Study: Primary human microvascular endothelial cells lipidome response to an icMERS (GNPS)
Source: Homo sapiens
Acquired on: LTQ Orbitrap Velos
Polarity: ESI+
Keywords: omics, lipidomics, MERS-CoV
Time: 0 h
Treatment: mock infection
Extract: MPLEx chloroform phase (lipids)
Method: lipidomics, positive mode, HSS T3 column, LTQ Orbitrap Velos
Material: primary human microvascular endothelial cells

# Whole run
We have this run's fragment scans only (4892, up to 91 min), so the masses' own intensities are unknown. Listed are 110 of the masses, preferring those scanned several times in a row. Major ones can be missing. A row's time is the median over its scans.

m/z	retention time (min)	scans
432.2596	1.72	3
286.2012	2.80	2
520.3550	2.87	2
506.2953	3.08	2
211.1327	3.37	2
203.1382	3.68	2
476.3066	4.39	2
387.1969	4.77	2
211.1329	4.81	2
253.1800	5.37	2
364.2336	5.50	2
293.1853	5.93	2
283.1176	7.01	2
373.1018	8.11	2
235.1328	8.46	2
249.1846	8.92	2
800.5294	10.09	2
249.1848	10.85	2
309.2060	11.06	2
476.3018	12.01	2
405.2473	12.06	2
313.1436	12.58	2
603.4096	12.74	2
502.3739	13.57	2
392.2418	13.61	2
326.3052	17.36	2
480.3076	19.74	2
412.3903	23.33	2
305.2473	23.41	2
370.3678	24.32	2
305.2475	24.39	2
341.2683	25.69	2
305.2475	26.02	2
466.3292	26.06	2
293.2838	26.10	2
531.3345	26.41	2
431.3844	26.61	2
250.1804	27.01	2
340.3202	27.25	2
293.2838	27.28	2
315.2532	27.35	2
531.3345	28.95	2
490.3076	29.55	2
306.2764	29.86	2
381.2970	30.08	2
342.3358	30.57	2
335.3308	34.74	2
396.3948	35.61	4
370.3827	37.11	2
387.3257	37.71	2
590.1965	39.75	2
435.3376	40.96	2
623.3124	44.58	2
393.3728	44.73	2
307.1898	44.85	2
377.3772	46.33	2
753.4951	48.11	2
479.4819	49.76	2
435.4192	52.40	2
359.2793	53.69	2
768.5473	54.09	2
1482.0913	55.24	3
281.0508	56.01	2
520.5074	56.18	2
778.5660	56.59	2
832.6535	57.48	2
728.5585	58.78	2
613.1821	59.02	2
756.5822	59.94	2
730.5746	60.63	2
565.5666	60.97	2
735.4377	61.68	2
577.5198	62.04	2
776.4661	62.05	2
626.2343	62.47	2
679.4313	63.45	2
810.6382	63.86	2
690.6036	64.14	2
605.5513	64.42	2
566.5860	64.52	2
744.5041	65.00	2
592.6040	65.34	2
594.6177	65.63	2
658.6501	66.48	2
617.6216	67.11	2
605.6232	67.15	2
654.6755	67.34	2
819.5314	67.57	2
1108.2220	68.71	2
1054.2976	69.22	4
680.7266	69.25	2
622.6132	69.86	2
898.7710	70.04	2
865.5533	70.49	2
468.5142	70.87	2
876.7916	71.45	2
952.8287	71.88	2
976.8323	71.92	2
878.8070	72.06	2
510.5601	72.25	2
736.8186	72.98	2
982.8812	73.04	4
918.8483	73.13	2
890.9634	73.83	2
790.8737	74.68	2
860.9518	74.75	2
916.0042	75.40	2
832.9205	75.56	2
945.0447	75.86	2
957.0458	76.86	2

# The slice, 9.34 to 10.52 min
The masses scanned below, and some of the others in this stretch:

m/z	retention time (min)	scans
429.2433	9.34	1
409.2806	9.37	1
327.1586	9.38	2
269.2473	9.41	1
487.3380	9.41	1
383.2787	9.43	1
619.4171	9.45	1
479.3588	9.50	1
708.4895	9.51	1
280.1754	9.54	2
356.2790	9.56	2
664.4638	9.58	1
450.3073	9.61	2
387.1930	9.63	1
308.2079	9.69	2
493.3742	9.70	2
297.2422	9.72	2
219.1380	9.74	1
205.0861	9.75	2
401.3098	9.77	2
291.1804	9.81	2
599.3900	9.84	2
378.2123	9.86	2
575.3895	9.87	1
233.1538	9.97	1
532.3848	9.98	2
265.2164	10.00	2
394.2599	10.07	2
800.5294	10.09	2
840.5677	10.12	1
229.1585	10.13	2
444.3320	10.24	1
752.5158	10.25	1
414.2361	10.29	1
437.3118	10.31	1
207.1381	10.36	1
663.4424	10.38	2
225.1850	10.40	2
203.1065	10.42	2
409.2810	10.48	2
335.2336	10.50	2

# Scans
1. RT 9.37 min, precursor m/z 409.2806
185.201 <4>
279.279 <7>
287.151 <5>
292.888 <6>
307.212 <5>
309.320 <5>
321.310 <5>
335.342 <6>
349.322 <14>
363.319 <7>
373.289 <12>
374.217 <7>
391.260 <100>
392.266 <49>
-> Tentative composition C21H37N4O4+. Another ion of the same compound would help confirm this. Some main peaks are unassigned, so the spectrum may be mixed.

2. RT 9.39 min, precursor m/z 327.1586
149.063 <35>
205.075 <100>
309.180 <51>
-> Ion formula C20H23O4+; adduct and structure open. A better scan would help confirm this. Some main peaks are unassigned, so the spectrum may be mixed.

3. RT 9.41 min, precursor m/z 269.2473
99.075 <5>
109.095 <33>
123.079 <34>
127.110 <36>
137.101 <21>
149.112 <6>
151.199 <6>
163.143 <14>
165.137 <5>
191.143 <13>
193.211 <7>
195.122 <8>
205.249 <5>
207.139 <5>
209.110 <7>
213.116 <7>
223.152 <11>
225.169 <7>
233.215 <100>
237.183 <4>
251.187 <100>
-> Tentative composition C17H33O2+. A better scan would help confirm this. Some main peaks are unassigned, so the spectrum may be mixed.

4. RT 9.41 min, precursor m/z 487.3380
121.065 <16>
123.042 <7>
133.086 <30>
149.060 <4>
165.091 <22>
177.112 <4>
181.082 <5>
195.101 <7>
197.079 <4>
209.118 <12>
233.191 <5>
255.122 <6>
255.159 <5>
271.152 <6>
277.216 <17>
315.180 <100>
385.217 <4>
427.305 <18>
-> Small ions: 133.086 C6H13O3+, 121.065 C8H9O+. Commonly read as 133.086 (polyethylene glycol unit), though other structures fit.

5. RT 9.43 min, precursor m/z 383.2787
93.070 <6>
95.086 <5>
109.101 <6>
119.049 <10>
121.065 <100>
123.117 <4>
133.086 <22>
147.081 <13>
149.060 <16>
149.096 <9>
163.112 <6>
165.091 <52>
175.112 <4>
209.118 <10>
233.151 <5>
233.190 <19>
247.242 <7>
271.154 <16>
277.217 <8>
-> Likely Triton X-45(n=4), CC(C)(C)CC(C)(C)c1ccc(OCCOCCOCCOCCO)cc1 (C22H38O5, [M+H]+). Class: Benzene and substituted derivatives.
Peak formulas, by exact mass: 93.070 = C7H9+ | 95.086 = C7H11+ | 109.101 = C8H13+ | 119.049 = C8H7O+ | 121.065 = C8H9O+ | 123.117 = C9H15+ | 147.081 = C10H11O+ | 149.060 = C9H9O2+ | 149.096 = C10H13O+ | 163.112 = C11H15O+ | 165.091 = C10H13O2+ | 175.112 = C12H15O+ | 209.118 = C12H17O3+ | 233.190 = C16H25O+ from *CCOc1ccc(C(C)(C)CC(C)(C)C)cc1 | 247.242 = C18H31+ | 271.154 = C14H23O5+ from *c1ccc(OCCOCCOCCOCCO)cc1 | 277.217 = C18H29O2+ from *CCOCCOc1ccc(C(C)(C)CC(C)(C)C)cc1
Possible structures for C22H38O5 [M+H]+ (probability): Triton X-45(n=4), CC(C)(C)CC(C)(C)c1ccc(OCCOCCOCCOCCO)cc1 (0.74) | none of these (0.26)

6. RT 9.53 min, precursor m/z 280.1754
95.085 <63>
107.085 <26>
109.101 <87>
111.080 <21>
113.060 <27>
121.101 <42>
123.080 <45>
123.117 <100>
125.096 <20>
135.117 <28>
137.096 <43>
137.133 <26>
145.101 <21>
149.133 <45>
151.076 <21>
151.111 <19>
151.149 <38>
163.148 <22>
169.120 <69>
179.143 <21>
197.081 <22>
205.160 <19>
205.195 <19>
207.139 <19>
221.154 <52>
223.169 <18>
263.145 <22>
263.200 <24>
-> Unassigned.

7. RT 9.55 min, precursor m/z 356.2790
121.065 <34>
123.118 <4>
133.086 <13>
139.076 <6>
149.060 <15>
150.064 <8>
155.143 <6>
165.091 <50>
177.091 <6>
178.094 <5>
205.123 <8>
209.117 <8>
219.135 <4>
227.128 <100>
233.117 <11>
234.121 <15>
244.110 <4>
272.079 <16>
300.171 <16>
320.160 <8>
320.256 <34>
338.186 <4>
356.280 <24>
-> Ion C20H38NO4+, likely [M+NH4]+ of C20H34O4; structure open.
Peak formulas, by exact mass: 121.065 = C8H9O+ | 123.118 = C9H15+ | 139.076 = C8H11O2+ | 149.060 = C9H9O2+ | 155.143 = C10H19O+ | 165.091 = C10H13O2+ | 177.091 = C11H13O2+ | 227.128 = C12H19O4+ | 356.280 = C20H38NO4+ (precursor)
Possible structures for C20H34O4 [M+NH4]+ (probability): CC(C)(C)CC(C)(C)c1ccc(OCCOCCOCCO)cc1 (0.31) | 2-[2-(2-octoxyethoxy)ethoxy]ethoxybenzene, CCCCCCCCOCCOCCOCCOc1ccccc1 (0.05) | none of these (0.64)

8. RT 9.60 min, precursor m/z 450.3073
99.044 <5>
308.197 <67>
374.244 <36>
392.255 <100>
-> No confident match or formula.

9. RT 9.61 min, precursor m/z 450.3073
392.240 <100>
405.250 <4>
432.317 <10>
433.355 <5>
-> Ranked ion formulas (unconfirmed): C22H44NO8+, score 0.11.

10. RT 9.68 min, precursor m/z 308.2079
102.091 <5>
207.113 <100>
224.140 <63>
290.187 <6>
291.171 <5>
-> No annotation.

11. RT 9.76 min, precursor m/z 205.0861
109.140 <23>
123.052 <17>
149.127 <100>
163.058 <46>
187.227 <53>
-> Tentative composition C12H13O3+. A better scan would help confirm this. Some main peaks are unassigned, so the spectrum may be mixed.

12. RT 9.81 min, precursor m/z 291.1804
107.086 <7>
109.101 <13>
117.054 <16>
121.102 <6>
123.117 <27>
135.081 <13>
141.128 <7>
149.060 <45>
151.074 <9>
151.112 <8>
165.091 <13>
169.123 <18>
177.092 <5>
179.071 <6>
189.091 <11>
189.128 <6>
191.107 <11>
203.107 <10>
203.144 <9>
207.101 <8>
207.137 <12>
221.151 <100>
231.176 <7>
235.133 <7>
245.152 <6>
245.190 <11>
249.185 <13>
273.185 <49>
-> Tentative composition C14H27O6+. The call may need more than this one scan.

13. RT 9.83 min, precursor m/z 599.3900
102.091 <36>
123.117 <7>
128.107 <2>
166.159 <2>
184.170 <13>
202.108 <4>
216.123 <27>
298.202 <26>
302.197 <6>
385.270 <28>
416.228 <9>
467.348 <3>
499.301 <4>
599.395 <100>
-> Ranked ion formulas (unconfirmed): C31H55N2O9+, score 0.65. If C31H55N2O9+: assigned product ions: 499.301 C25H43N2O8+, 467.348 C26H47N2O5+, 416.228 C20H34NO8+, 385.270 C20H37N2O5+, 302.197 C15H28NO5+, 298.202 C16H28NO4+, 216.123 C10H18NO4+, 202.108 C9H16NO4+, 184.170 C11H22NO+, 166.159 C11H20N+, 128.107 C7H14NO+, 123.117 C9H15+, 102.091 C5H12NO+.

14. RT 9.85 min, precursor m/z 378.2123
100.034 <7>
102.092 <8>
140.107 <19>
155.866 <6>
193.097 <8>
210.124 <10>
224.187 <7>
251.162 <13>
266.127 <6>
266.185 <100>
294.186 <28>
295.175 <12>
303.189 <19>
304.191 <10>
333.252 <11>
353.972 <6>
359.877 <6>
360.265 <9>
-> Small ions: 140.107 C8H14NO+, 102.092 C5H12NO+.

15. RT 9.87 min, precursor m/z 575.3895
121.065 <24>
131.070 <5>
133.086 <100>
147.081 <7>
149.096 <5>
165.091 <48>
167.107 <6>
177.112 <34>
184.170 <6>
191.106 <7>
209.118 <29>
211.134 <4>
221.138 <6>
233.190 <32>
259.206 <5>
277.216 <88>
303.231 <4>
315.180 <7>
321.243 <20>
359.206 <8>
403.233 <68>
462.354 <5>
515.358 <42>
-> Ranked ion formulas (unconfirmed): C29H55N2O9+, score 0.54. Top candidate: [M+NH4]+ of C29H51NO9. If C29H55N2O9+: fragments: 515.358 C28H51O8+, 403.233 C20H35O8+, 359.206 C18H31O7+, 321.243 C20H33O3+, 315.180 C16H27O6+, 303.231 C20H31O2+, 277.216 C18H29O2+, 259.206 C18H27O+, 233.190 C16H25O+, 221.138 C10H21O5+, 211.134 C12H19O3+, 209.118 C12H17O3+, 191.106 C12H15O2+, 184.170 C11H22NO+, 177.112 C8H17O4+, 167.107 C10H15O2+, 165.091 C10H13O2+, 149.096 C10H13O+, 147.081 C10H11O+, 133.086 C6H13O3+, 131.070 C6H11O3+, 121.065 C8H9O+.

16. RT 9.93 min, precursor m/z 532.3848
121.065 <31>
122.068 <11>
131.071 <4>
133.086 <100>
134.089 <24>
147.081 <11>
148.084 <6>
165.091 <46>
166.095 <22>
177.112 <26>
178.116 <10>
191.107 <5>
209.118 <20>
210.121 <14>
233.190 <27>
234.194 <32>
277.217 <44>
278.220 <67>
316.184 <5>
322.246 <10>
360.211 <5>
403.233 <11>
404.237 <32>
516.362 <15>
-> Tentatively CC(C)(C)CC(C)(C)c1ccc(OCCOCCOCCOCCOCCOCCOCCO)cc1 or a related isomer (C28H50O8, [M+NH4]+). Class: Benzene and substituted derivatives.
Peak formulas, by exact mass: 121.065 = C8H9O+ | 131.071 = C6H11O3+ | 147.081 = C10H11O+ | 165.091 = C10H13O2+ | 191.107 = C12H15O2+ | 209.118 = C12H17O3+ | 233.190 = C16H25O+ | 277.217 = C18H29O2+ | 403.233 = C20H35O8+
Possible structures for C28H50O8 [M+NH4]+ (probability): CC(C)(C)CC(C)(C)c1ccc(OCCOCCOCCOCCOCCOCCOCCO)cc1 (0.42) | CCCCCC(C)(C)c1ccc(OCCOCCOCCOCCOCCOCCOCCO)cc1 (0.03) | none of these (0.55)

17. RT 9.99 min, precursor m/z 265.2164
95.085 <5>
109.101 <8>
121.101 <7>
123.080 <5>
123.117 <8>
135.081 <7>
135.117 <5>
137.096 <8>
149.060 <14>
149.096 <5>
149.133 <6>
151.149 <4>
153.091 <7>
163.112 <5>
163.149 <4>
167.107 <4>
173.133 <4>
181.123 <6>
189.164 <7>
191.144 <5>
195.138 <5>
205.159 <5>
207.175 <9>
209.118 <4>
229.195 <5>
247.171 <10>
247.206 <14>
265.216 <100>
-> Ion formula C17H29O2+; adduct and structure open.
Peak formulas, by exact mass: 95.085 = C7H11+ | 109.101 = C8H13+ | 121.101 = C9H13+ | 123.080 = C8H11O+ | 123.117 = C9H15+ | 135.081 = C9H11O+ | 135.117 = C10H15+ | 137.096 = C9H13O+ | 149.096 = C10H13O+ | 149.133 = C11H17+ | 151.149 = C11H19+ | 153.091 = C9H13O2+ | 163.112 = C11H15O+ | 163.149 = C12H19+ | 167.107 = C10H15O2+ (C7H14 lost) | 181.123 = C11H17O2+ (C6H12 lost) | 189.164 = C14H21+ (C3H8O2 lost) | 191.144 = C13H19O+ (C4H10O lost) | 195.138 = C12H19O2+ (C5H10 lost) | 205.159 = C14H21O+ (C3H8O lost) | 207.175 = C14H23O+ (C3H6O lost) | 229.195 = C17H25+ (2 H2O lost) | 247.206 = C17H27O+ (H2O lost) | 265.216 = C17H29O2+ (precursor)

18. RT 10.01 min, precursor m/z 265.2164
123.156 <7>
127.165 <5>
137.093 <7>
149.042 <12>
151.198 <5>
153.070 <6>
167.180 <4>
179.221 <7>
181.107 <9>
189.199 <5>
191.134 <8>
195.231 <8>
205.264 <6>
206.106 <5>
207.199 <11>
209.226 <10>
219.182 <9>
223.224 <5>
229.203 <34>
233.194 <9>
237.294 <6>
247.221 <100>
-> Ion formula C17H29O2+; adduct and structure open. A better scan would help confirm this. Some main peaks are unassigned, so the spectrum may be mixed.

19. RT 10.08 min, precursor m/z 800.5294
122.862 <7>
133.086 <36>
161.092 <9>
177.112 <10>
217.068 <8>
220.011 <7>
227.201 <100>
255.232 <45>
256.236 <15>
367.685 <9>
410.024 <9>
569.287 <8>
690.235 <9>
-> Tentative composition C42H70N7O8+. Another ion of the same compound would help confirm this.
Peak formulas, by exact mass: 161.092 = C6H13N2O3+ | 227.201 = C14H27O2+ | 255.232 = C16H31O2+ | 569.287 = C31H41N2O8+

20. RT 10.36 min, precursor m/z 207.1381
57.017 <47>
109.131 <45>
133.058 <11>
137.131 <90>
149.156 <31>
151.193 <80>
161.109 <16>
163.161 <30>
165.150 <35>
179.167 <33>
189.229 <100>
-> Ion formula C13H19O2+; adduct and structure open. A better scan would help confirm this. Some main peaks are unassigned, so the spectrum may be mixed.

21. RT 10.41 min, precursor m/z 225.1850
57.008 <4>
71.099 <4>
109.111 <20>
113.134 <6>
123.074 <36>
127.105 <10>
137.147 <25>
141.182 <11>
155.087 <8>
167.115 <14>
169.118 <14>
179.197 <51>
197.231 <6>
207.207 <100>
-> Ion formula C14H25O2+; adduct and structure open. A better scan would help confirm this. Some main peaks are unassigned, so the spectrum may be mixed.

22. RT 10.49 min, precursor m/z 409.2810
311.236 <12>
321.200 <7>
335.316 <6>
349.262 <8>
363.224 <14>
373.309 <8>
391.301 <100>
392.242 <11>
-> Tentative composition C21H37N4O4+. Another ion of the same compound would help confirm this. Some main peaks are unassigned, so the spectrum may be mixed.

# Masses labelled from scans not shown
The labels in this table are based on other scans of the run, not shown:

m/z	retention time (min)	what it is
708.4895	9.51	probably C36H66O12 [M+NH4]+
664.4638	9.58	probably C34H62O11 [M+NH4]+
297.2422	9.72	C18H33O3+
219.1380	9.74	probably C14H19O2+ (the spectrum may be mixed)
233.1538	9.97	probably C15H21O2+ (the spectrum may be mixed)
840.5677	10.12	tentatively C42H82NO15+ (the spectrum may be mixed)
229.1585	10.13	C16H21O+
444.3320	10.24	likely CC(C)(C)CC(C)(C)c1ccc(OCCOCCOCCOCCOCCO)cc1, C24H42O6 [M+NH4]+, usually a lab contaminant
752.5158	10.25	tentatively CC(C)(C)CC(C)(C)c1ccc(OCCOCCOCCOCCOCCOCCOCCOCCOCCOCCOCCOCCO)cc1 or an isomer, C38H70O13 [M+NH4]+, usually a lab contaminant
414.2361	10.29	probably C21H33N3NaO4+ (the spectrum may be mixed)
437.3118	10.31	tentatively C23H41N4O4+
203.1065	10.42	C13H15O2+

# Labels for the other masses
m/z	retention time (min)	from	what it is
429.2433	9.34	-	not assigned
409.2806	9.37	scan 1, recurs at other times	tentatively C21H37N4O4+ (the spectrum may be mixed) (perhaps background, or a peak's tail)
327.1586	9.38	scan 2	probably C20H23O4+ (the spectrum may be mixed)
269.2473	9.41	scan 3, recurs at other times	tentatively C17H33O2+ (the spectrum may be mixed) (perhaps background, or a peak's tail)
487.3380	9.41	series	probably a PEG-type polymer or detergent, in a series 44.026 Da apart in neutral mass
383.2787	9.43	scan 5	likely Triton X-45(n=4), C22H38O5 [M+H]+, usually a lab contaminant
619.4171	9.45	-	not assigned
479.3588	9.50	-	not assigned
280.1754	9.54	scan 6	not assigned
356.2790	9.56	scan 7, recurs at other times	probably C20H34O4 [M+NH4]+ (perhaps background, or a peak's tail)
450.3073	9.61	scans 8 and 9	not assigned
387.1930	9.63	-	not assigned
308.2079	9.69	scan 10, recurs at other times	not assigned (perhaps background, or a peak's tail)
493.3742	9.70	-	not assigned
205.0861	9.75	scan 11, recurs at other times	tentatively C12H13O3+ (the spectrum may be mixed) (perhaps background, or a peak's tail)
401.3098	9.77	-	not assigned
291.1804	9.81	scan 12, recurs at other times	tentatively C14H27O6+ (perhaps background, or a peak's tail)
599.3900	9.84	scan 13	not assigned
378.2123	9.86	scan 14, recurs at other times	not assigned (perhaps background, or a peak's tail)
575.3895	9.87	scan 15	not assigned
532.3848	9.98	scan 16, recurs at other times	tentatively CC(C)(C)CC(C)(C)c1ccc(OCCOCCOCCOCCOCCOCCOCCO)cc1 or an isomer, C28H50O8 [M+NH4]+, usually a lab contaminant (perhaps background, or a peak's tail)
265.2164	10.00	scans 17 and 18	C17H29O2+
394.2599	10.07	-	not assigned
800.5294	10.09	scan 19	tentatively C42H70N7O8+
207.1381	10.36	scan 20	probably C13H19O2+ (the spectrum may be mixed)
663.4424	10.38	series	probably a PEG-type polymer or detergent, in a series 44.026 Da apart in neutral mass
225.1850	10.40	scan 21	probably C14H25O2+ (the spectrum may be mixed)
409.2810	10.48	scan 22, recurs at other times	tentatively C21H37N4O4+ (the spectrum may be mixed) (perhaps background, or a peak's tail)
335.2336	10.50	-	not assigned